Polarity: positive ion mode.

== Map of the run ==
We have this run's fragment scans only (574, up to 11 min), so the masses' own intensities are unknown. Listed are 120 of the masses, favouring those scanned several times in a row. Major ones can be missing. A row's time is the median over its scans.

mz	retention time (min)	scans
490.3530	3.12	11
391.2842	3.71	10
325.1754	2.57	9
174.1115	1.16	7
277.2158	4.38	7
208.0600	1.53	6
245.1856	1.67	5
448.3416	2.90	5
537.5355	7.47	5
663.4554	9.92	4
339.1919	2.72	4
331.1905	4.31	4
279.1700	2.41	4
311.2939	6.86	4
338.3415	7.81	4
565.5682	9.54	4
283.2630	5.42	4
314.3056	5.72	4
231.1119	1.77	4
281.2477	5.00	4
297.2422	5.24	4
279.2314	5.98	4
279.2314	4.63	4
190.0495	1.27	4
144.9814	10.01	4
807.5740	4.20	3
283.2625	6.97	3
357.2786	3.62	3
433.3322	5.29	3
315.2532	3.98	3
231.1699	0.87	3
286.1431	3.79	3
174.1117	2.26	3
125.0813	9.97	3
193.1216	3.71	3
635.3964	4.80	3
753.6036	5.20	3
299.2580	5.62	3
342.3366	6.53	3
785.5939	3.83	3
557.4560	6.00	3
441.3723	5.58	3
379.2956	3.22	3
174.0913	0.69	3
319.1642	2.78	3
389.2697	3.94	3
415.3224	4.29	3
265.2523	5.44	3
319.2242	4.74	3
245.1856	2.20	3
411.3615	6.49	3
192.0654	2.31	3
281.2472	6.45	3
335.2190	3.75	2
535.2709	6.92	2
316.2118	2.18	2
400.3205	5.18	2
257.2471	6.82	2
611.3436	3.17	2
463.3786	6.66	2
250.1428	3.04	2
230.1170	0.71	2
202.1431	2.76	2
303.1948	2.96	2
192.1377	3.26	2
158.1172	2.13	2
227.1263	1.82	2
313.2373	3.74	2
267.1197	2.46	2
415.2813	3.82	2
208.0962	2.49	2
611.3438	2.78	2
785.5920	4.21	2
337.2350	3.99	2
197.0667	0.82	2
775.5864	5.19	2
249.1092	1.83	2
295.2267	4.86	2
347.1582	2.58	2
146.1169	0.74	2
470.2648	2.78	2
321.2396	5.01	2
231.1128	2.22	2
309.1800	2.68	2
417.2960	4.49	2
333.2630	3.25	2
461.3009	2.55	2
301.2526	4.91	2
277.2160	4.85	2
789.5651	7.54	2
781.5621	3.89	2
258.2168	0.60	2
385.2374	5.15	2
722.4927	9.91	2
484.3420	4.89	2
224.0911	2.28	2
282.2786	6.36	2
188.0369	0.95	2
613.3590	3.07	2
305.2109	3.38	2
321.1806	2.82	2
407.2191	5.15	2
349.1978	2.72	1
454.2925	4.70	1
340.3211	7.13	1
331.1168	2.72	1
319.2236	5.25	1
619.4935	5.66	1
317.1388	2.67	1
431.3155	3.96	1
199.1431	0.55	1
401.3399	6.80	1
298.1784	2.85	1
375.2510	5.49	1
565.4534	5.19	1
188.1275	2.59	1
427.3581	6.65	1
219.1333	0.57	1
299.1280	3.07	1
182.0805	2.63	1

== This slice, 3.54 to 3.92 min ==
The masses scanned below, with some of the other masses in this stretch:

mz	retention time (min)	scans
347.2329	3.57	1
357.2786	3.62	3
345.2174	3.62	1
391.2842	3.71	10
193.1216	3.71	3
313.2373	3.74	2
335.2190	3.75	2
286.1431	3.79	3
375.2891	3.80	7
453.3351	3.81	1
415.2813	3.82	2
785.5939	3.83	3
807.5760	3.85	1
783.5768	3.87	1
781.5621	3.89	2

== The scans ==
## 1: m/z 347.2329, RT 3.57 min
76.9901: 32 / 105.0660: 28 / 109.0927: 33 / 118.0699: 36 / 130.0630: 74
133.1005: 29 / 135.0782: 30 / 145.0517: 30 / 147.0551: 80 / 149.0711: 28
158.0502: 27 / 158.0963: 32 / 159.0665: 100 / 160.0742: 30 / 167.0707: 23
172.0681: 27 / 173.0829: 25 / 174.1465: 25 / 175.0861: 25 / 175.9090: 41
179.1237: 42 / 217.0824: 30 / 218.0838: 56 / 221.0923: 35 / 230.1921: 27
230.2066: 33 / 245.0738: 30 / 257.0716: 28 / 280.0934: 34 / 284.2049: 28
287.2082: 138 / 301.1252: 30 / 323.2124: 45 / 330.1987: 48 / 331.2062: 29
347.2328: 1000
Tentative composition C20H31N2O3+. A better scan would help confirm this.

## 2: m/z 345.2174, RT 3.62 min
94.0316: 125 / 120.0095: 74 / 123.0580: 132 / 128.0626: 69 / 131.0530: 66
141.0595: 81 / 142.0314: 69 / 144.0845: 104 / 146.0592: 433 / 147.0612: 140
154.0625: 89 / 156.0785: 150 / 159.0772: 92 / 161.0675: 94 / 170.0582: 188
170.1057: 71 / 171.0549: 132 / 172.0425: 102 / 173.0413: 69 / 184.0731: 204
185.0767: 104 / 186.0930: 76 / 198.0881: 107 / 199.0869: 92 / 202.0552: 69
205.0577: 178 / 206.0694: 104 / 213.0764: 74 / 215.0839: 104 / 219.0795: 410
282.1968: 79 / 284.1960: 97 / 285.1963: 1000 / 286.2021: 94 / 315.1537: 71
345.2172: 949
Tentative composition C20H29N2O3+.

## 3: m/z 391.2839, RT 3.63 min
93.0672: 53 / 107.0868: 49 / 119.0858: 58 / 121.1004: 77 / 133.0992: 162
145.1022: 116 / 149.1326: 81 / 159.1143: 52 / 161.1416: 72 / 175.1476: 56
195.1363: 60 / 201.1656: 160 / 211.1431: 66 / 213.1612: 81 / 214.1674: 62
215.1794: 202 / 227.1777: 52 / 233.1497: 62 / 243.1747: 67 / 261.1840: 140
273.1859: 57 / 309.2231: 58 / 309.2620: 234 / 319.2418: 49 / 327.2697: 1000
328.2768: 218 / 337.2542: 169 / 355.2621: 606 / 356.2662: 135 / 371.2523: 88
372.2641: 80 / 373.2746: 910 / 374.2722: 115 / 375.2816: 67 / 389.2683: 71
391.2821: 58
The ion is C24H39O4+. Estimated probability 1.00.
Peak formulas, by exact mass:
119.0858 = C9H11+
121.1004 = C9H13+
149.1326 = C11H17+
175.1476 = C13H19+
215.1794 = C16H23+ (C8H16O4 lost)
227.1777 = C17H23+ (C7H16O4 lost)
243.1747 = C17H23O+ (C7H16O3 lost)
261.1840 = C17H25O2+ (C7H14O2 lost)
273.1859 = C18H25O2+ (C6H14O2 lost)
309.2231 = C22H29O+
319.2418 = C24H31+
327.2697 = C23H35O+ (CH2O2 + H2O lost)
328.2768 = C23H36O+•
337.2542 = C24H33O+ (3 H2O lost)
355.2621 = C24H35O2+ (2 H2O lost)
373.2746 = C24H37O3+ (H2O lost)
391.2821 = precursor

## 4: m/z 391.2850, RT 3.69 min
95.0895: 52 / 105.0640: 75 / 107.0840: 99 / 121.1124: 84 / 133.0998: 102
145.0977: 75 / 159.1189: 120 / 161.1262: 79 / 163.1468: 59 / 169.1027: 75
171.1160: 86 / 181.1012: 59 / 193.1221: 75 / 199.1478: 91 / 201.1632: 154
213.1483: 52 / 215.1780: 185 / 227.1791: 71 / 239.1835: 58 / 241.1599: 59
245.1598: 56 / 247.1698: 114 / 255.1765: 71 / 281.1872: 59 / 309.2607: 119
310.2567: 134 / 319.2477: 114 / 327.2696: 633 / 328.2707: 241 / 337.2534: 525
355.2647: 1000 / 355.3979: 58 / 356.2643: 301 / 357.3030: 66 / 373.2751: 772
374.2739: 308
The ion is C24H39O4+. Estimated probability 1.00.
Peak formulas, by exact mass:
171.1160 = C13H15+
181.1012 = C14H13+
193.1221 = C12H17O2+ (C12H22O2 lost)
199.1478 = C15H19+ (C9H20O4 lost)
201.1632 = C15H21+ (C9H18O4 lost)
213.1483 = C12H21O3+ (C12H18O lost)
215.1780 = C16H23+ (C8H16O4 lost)
227.1791 = C17H23+ (C7H16O4 lost)
247.1698 = C16H23O2+ (C8H16O2 lost)
327.2696 = C23H35O+ (CH2O2 + H2O lost)
337.2534 = C24H33O+ (3 H2O lost)
355.2647 = C24H35O2+ (2 H2O lost)
373.2751 = C24H37O3+ (H2O lost)

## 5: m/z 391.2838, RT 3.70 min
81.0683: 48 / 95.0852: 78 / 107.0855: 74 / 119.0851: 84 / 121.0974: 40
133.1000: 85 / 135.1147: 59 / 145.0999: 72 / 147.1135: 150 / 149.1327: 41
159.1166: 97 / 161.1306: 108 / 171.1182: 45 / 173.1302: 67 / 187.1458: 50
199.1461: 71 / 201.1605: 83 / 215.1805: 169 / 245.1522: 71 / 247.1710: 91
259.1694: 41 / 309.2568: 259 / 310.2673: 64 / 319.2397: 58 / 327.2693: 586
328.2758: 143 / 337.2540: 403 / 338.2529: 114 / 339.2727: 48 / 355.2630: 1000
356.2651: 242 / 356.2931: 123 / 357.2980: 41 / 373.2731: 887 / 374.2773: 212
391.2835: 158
Level 3: C24H38O4 | [M+H]+ | 12-Ketolithocholic acid or isomer | CC(CCC(=O)O)C1CCC2C3CCC4CC(O)CCC4(C)C3CC(=O)C12C.
Peak formulas, by exact mass:
95.0852 = C7H11+
107.0855 = C8H11+
119.0851 = C9H11+
133.1000 = C10H13+
145.0999 = C11H13+
149.1327 = C11H17+
159.1166 = C12H15+
215.1805 = C16H23+ (C8H16O4 lost)
245.1522 = C16H21O2+ (C8H18O2 lost)
259.1694 = C17H23O2+ (C7H16O2 lost)
309.2568 = C23H33+
319.2397 = C24H31+
327.2693 = C23H35O+ (CH2O2 + H2O lost)
328.2758 = C23H36O+•
337.2540 = C24H33O+ (3 H2O lost)
355.2630 = C24H35O2+ (2 H2O lost)
373.2731 = C24H37O3+ (H2O lost)
391.2835 = precursor

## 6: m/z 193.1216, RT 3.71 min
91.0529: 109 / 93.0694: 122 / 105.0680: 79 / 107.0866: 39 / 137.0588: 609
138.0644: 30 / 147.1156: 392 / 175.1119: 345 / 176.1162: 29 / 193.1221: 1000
Tentatively Senkyunolide A, CCCCC1OC(=O)C2=C1CCC=C2 (C12H16O2, [M+H]+). Estimated probability 0.57.
Possible structures for C12H16O2 [M+H]+ (probability):
Senkyunolide A, CCCCC1OC(=O)C2=C1CCC=C2: 0.57
other: 0.43
Peak formulas, by exact mass:
93.0694 = C7H9+ (C5H8O2 lost)
137.0588 = C8H9O2+ (C4H8 lost)
147.1156 = C11H15+ (CH2O2 lost)
175.1119 = C12H15O+ (H2O lost)
193.1221 = precursor

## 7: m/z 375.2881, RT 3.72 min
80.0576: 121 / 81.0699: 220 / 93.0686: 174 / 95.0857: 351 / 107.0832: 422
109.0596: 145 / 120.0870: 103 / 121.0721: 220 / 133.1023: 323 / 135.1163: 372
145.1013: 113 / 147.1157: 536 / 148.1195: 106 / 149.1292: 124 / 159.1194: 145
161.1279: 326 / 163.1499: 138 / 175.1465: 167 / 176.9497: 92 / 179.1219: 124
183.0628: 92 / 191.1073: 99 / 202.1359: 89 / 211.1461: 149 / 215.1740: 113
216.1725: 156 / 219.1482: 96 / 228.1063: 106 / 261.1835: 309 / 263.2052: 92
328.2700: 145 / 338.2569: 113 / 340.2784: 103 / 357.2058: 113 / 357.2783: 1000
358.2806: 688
The ion is C24H39O3+.

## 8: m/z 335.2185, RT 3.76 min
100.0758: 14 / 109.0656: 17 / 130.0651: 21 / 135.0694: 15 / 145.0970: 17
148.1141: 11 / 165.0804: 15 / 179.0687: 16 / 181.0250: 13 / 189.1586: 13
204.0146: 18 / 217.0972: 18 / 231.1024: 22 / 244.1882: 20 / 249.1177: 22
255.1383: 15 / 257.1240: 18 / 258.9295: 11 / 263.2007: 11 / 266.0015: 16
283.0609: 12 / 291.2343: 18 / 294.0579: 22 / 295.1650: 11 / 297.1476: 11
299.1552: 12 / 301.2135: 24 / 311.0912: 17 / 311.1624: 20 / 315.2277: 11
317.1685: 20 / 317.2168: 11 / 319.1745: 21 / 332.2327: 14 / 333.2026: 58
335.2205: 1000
The ion is C18H32NaO4+. Another ion of the same compound would help confirm this.

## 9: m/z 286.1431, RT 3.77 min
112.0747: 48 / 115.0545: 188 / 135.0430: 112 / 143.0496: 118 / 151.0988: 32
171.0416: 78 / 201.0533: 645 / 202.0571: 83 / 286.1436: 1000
The ion is C17H20NO3+. Estimated probability 1.00.
Peak formulas, by exact mass:
112.0747 = C6H10NO+ (C11H10O2 lost)
115.0545 = C9H7+ (C8H13NO3 lost)
135.0430 = C8H7O2+ (C9H13NO lost)
143.0496 = C10H7O+ (C7H13NO2 lost)
201.0533 = C12H9O3+ (C5H11N lost)
286.1436 = precursor

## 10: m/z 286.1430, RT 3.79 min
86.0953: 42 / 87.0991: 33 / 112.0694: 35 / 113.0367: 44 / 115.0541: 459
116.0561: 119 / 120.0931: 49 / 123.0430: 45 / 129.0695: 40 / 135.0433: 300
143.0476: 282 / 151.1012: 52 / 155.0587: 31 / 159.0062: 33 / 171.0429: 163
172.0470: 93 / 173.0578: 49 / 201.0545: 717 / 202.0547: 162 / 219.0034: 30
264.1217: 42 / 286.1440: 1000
The ion is C17H20NO3+. Estimated probability 1.00.
Peak formulas, by exact mass:
86.0953 = C5H12N+
115.0541 = C9H7+ (C8H13NO3 lost)
123.0430 = C7H7O2+ (C10H13NO lost)
129.0695 = C10H9+ (C7H11NO3 lost)
135.0433 = C8H7O2+ (C9H13NO lost)
171.0429 = C11H7O2+ (C6H13NO lost)
201.0545 = C12H9O3+ (C5H11N lost)
286.1440 = precursor

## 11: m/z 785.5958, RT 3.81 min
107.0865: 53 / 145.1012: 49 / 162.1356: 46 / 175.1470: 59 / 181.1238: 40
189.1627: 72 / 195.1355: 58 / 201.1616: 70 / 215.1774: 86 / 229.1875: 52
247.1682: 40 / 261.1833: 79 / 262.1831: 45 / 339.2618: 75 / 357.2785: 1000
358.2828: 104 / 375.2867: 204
The ion is C48H81O8+. Estimated probability 1.00.
Peak formulas, by exact mass:
107.0865 = C8H11+
145.1012 = C11H13+
175.1470 = C13H19+
189.1627 = C14H21+
247.1682 = C16H23O2+
261.1833 = C17H25O2+
357.2785 = C24H37O2+
375.2867 = C24H39O3+

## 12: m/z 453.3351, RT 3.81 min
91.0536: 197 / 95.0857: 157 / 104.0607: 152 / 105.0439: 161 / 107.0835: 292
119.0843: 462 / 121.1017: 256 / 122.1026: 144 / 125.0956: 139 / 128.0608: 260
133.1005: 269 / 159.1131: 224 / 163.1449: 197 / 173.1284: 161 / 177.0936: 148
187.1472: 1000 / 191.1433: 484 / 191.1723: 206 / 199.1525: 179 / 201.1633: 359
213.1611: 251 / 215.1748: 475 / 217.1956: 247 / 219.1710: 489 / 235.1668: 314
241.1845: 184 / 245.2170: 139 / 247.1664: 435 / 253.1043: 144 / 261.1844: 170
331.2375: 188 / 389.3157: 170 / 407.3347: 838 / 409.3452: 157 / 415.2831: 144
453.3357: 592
The ion is C30H45O3+.

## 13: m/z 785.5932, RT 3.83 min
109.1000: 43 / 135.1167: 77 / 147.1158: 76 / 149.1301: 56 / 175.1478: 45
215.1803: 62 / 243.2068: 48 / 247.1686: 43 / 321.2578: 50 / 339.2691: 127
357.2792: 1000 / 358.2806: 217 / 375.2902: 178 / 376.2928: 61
The ion is C48H81O8+. Estimated probability 1.00.
Peak formulas, by exact mass:
109.1000 = C8H13+
135.1167 = C10H15+
147.1158 = C11H15+
175.1478 = C13H19+
215.1803 = C16H23+
247.1686 = C16H23O2+
321.2578 = C24H33+
339.2691 = C24H35O+
357.2792 = C24H37O2+
375.2902 = C24H39O3+

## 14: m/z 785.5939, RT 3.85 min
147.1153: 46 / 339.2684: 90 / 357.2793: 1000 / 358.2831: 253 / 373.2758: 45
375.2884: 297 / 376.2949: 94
The ion is C48H81O8+. Estimated probability 1.00.
Peak formulas, by exact mass:
339.2684 = C24H35O+
357.2793 = C24H37O2+
373.2758 = C24H37O3+
375.2884 = C24H39O3+

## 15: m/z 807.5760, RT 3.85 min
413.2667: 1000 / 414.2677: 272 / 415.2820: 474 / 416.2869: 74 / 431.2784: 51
The ion is C48H80NaO8+. Estimated probability 0.96.
Possible structures for C24H40O4 [2M+Na]+ (probability):
ChenoDeoxyCholic acid, CC(CCC(=O)O)C1CCC2C3C(O)CC4CC(O)CCC4(C)C3CCC12C: 0.12
Hyodeoxycholic acid, CC(CCC(=O)O)C1CCC2C3CC(O)C4CC(O)CCC4(C)C3CCC12C: 0.09
CC(CCC(=O)O)C1CCC2C3CCC4CC(O)CCC4(C)C3C(O)CC12C: 0.07
Isodeoxycholic acid, CC(CCC(=O)O)C1CCC2C3C(O)CC4CCCCC4(C)C3CC(O)C12C: 0.03
other: 0.69

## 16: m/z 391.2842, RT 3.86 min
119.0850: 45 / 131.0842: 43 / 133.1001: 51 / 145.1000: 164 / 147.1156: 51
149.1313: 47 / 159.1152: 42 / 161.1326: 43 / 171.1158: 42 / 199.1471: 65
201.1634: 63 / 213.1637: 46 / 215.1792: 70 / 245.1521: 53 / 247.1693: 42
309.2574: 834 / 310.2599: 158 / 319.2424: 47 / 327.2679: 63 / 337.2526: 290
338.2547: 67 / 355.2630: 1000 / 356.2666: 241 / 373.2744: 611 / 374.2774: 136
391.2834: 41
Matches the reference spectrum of 12-Ketolithocholic acid. Formula C24H38O4, ion [M+H]+, structure CC12CCC(O)CC1CCC1C2CC(=O)C2(C)C(C(C)CCC(=O)O)CCC12.
Peak formulas, by exact mass:
145.1000 = C11H13+
149.1313 = C11H17+
161.1326 = C12H17+
199.1471 = C15H19+ (C9H20O4 lost)
201.1634 = C15H21+ (C9H18O4 lost)
213.1637 = C16H21+ (C8H18O4 lost)
215.1792 = C16H23+ (C8H16O4 lost)
245.1521 = C16H21O2+ (C8H18O2 lost)
247.1693 = C16H23O2+ (C8H16O2 lost)
309.2574 = C23H33+
319.2424 = C24H31+
327.2679 = C23H35O+ (CH2O2 + H2O lost)
337.2526 = C24H33O+ (3 H2O lost)
355.2630 = C24H35O2+ (2 H2O lost)
373.2744 = C24H37O3+ (H2O lost)
391.2834 = precursor

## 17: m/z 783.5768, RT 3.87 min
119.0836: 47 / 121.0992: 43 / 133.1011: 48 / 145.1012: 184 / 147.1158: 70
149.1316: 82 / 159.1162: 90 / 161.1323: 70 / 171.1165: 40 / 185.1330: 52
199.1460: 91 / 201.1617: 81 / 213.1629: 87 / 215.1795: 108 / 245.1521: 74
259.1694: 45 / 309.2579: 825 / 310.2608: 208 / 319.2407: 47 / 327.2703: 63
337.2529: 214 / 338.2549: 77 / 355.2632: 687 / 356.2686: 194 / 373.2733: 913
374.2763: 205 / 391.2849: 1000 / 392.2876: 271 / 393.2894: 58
Tentative composition C48H79O8+. This spectrum alone may not be enough to confirm it. Estimated probability 0.58.
Possible structures for C48H78O8 [M+H]+ (probability):
CC(CCC(=O)O)C1CCC2C3C(O)CC4CC(OC(=O)CCC(C)C5CCC6C7C(O)CC8CC(O)CCC8(C)C7CC(O)C56C)CCC4(C)C3CCC12C: 0.20
CC(CCC(=O)OC1CCC2(C)C(C1)CC(O)C1C2CC(O)C2(C)C(C(C)CCC(=O)O)CCC12)C1CCC2C3CCC4CC(O)CCC4(C)C3CC(O)C12C: 0.05
CC(CCC(=O)OC1CCC2(C)C(C1)CC(O)C1C2CC(O)C2(C)C(C(C)CCC(=O)O)CCC12)C1CCC2C3C(O)CC4CC(O)CCC4(C)C3CCC12C: 0.04
other: 0.71
Peak formulas, by exact mass:
133.1011 = C10H13+
145.1012 = C11H13+
147.1158 = C11H15+
149.1316 = C11H17+
159.1162 = C12H15+
161.1323 = C12H17+
171.1165 = C13H15+
185.1330 = C14H17+
213.1629 = C16H21+
215.1795 = C16H23+
245.1521 = C16H21O2+
259.1694 = C17H23O2+
309.2579 = C23H33+
319.2407 = C24H31+
337.2529 = C24H33O+
355.2632 = C24H35O2+
373.2733 = C24H37O3+
391.2849 = C24H39O4+

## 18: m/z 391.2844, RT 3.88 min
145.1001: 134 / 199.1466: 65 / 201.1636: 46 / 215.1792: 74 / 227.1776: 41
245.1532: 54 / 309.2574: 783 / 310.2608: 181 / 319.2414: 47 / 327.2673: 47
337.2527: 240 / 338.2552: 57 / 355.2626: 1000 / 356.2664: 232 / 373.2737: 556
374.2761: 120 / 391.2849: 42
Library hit: 12-Ketolithocholic acid; C24H38O4; [M+H]+; CC(CCC(=O)O)C1CCC2C3CCC4CC(O)CCC4(C)C3CC(=O)C12C.
Peak formulas, by exact mass:
145.1001 = C11H13+
199.1466 = C15H19+ (C9H20O4 lost)
201.1636 = C15H21+ (C9H18O4 lost)
215.1792 = C16H23+ (C8H16O4 lost)
227.1776 = C17H23+ (C7H16O4 lost)
245.1532 = C16H21O2+ (C8H18O2 lost)
309.2574 = C23H33+
319.2414 = C24H31+
327.2673 = C23H35O+ (CH2O2 + H2O lost)
337.2527 = C24H33O+ (3 H2O lost)
355.2626 = C24H35O2+ (2 H2O lost)
373.2737 = C24H37O3+ (H2O lost)
391.2849 = precursor

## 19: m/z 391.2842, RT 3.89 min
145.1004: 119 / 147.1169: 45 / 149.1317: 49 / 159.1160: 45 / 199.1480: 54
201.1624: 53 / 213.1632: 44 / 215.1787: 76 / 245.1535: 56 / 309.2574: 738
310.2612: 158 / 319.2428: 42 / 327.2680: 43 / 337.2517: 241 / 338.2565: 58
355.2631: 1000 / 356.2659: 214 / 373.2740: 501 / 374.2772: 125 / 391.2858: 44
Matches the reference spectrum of 12-Ketolithocholic acid. Formula C24H38O4, ion [M+H]+, structure CC(CCC(=O)O)C1CCC2C3CCC4CC(O)CCC4(C)C3CC(=O)C12C.
Peak formulas, by exact mass:
145.1004 = C11H13+
149.1317 = C11H17+
199.1480 = C15H19+ (C9H20O4 lost)
201.1624 = C15H21+ (C9H18O4 lost)
213.1632 = C16H21+ (C8H18O4 lost)
215.1787 = C16H23+ (C8H16O4 lost)
245.1535 = C16H21O2+ (C8H18O2 lost)
309.2574 = C23H33+
319.2428 = C24H31+
327.2680 = C23H35O+ (CH2O2 + H2O lost)
337.2517 = C24H33O+ (3 H2O lost)
355.2631 = C24H35O2+ (2 H2O lost)
373.2740 = C24H37O3+ (H2O lost)
391.2858 = precursor

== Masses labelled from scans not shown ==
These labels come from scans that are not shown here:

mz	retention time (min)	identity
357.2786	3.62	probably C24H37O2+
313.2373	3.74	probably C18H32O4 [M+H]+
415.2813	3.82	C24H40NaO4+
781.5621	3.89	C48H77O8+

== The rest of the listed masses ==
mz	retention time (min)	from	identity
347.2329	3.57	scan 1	tentatively C20H31N2O3+
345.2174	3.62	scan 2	tentatively C20H29N2O3+
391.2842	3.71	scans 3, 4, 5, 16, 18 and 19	putatively 12-Ketolithocholic acid, C24H38O4 [M+H]+
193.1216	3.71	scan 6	tentatively Senkyunolide A, C12H16O2 [M+H]+
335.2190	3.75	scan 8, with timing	probably [M+Na]+ of the molecule that gives 313.2373 (C18H32O4)
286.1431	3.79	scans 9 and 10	C17H20NO3+
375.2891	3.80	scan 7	probably C24H39O3+
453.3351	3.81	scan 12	probably C30H45O3+
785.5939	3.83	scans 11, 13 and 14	C48H81O8+
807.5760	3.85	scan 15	C48H80NaO8+
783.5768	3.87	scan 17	tentatively C48H79O8+

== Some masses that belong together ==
- At 3.74 min, 2 masses probably come from one molecule, C18H32O4: 313.2373 [M+H]+ and 335.2190 [M+Na]+.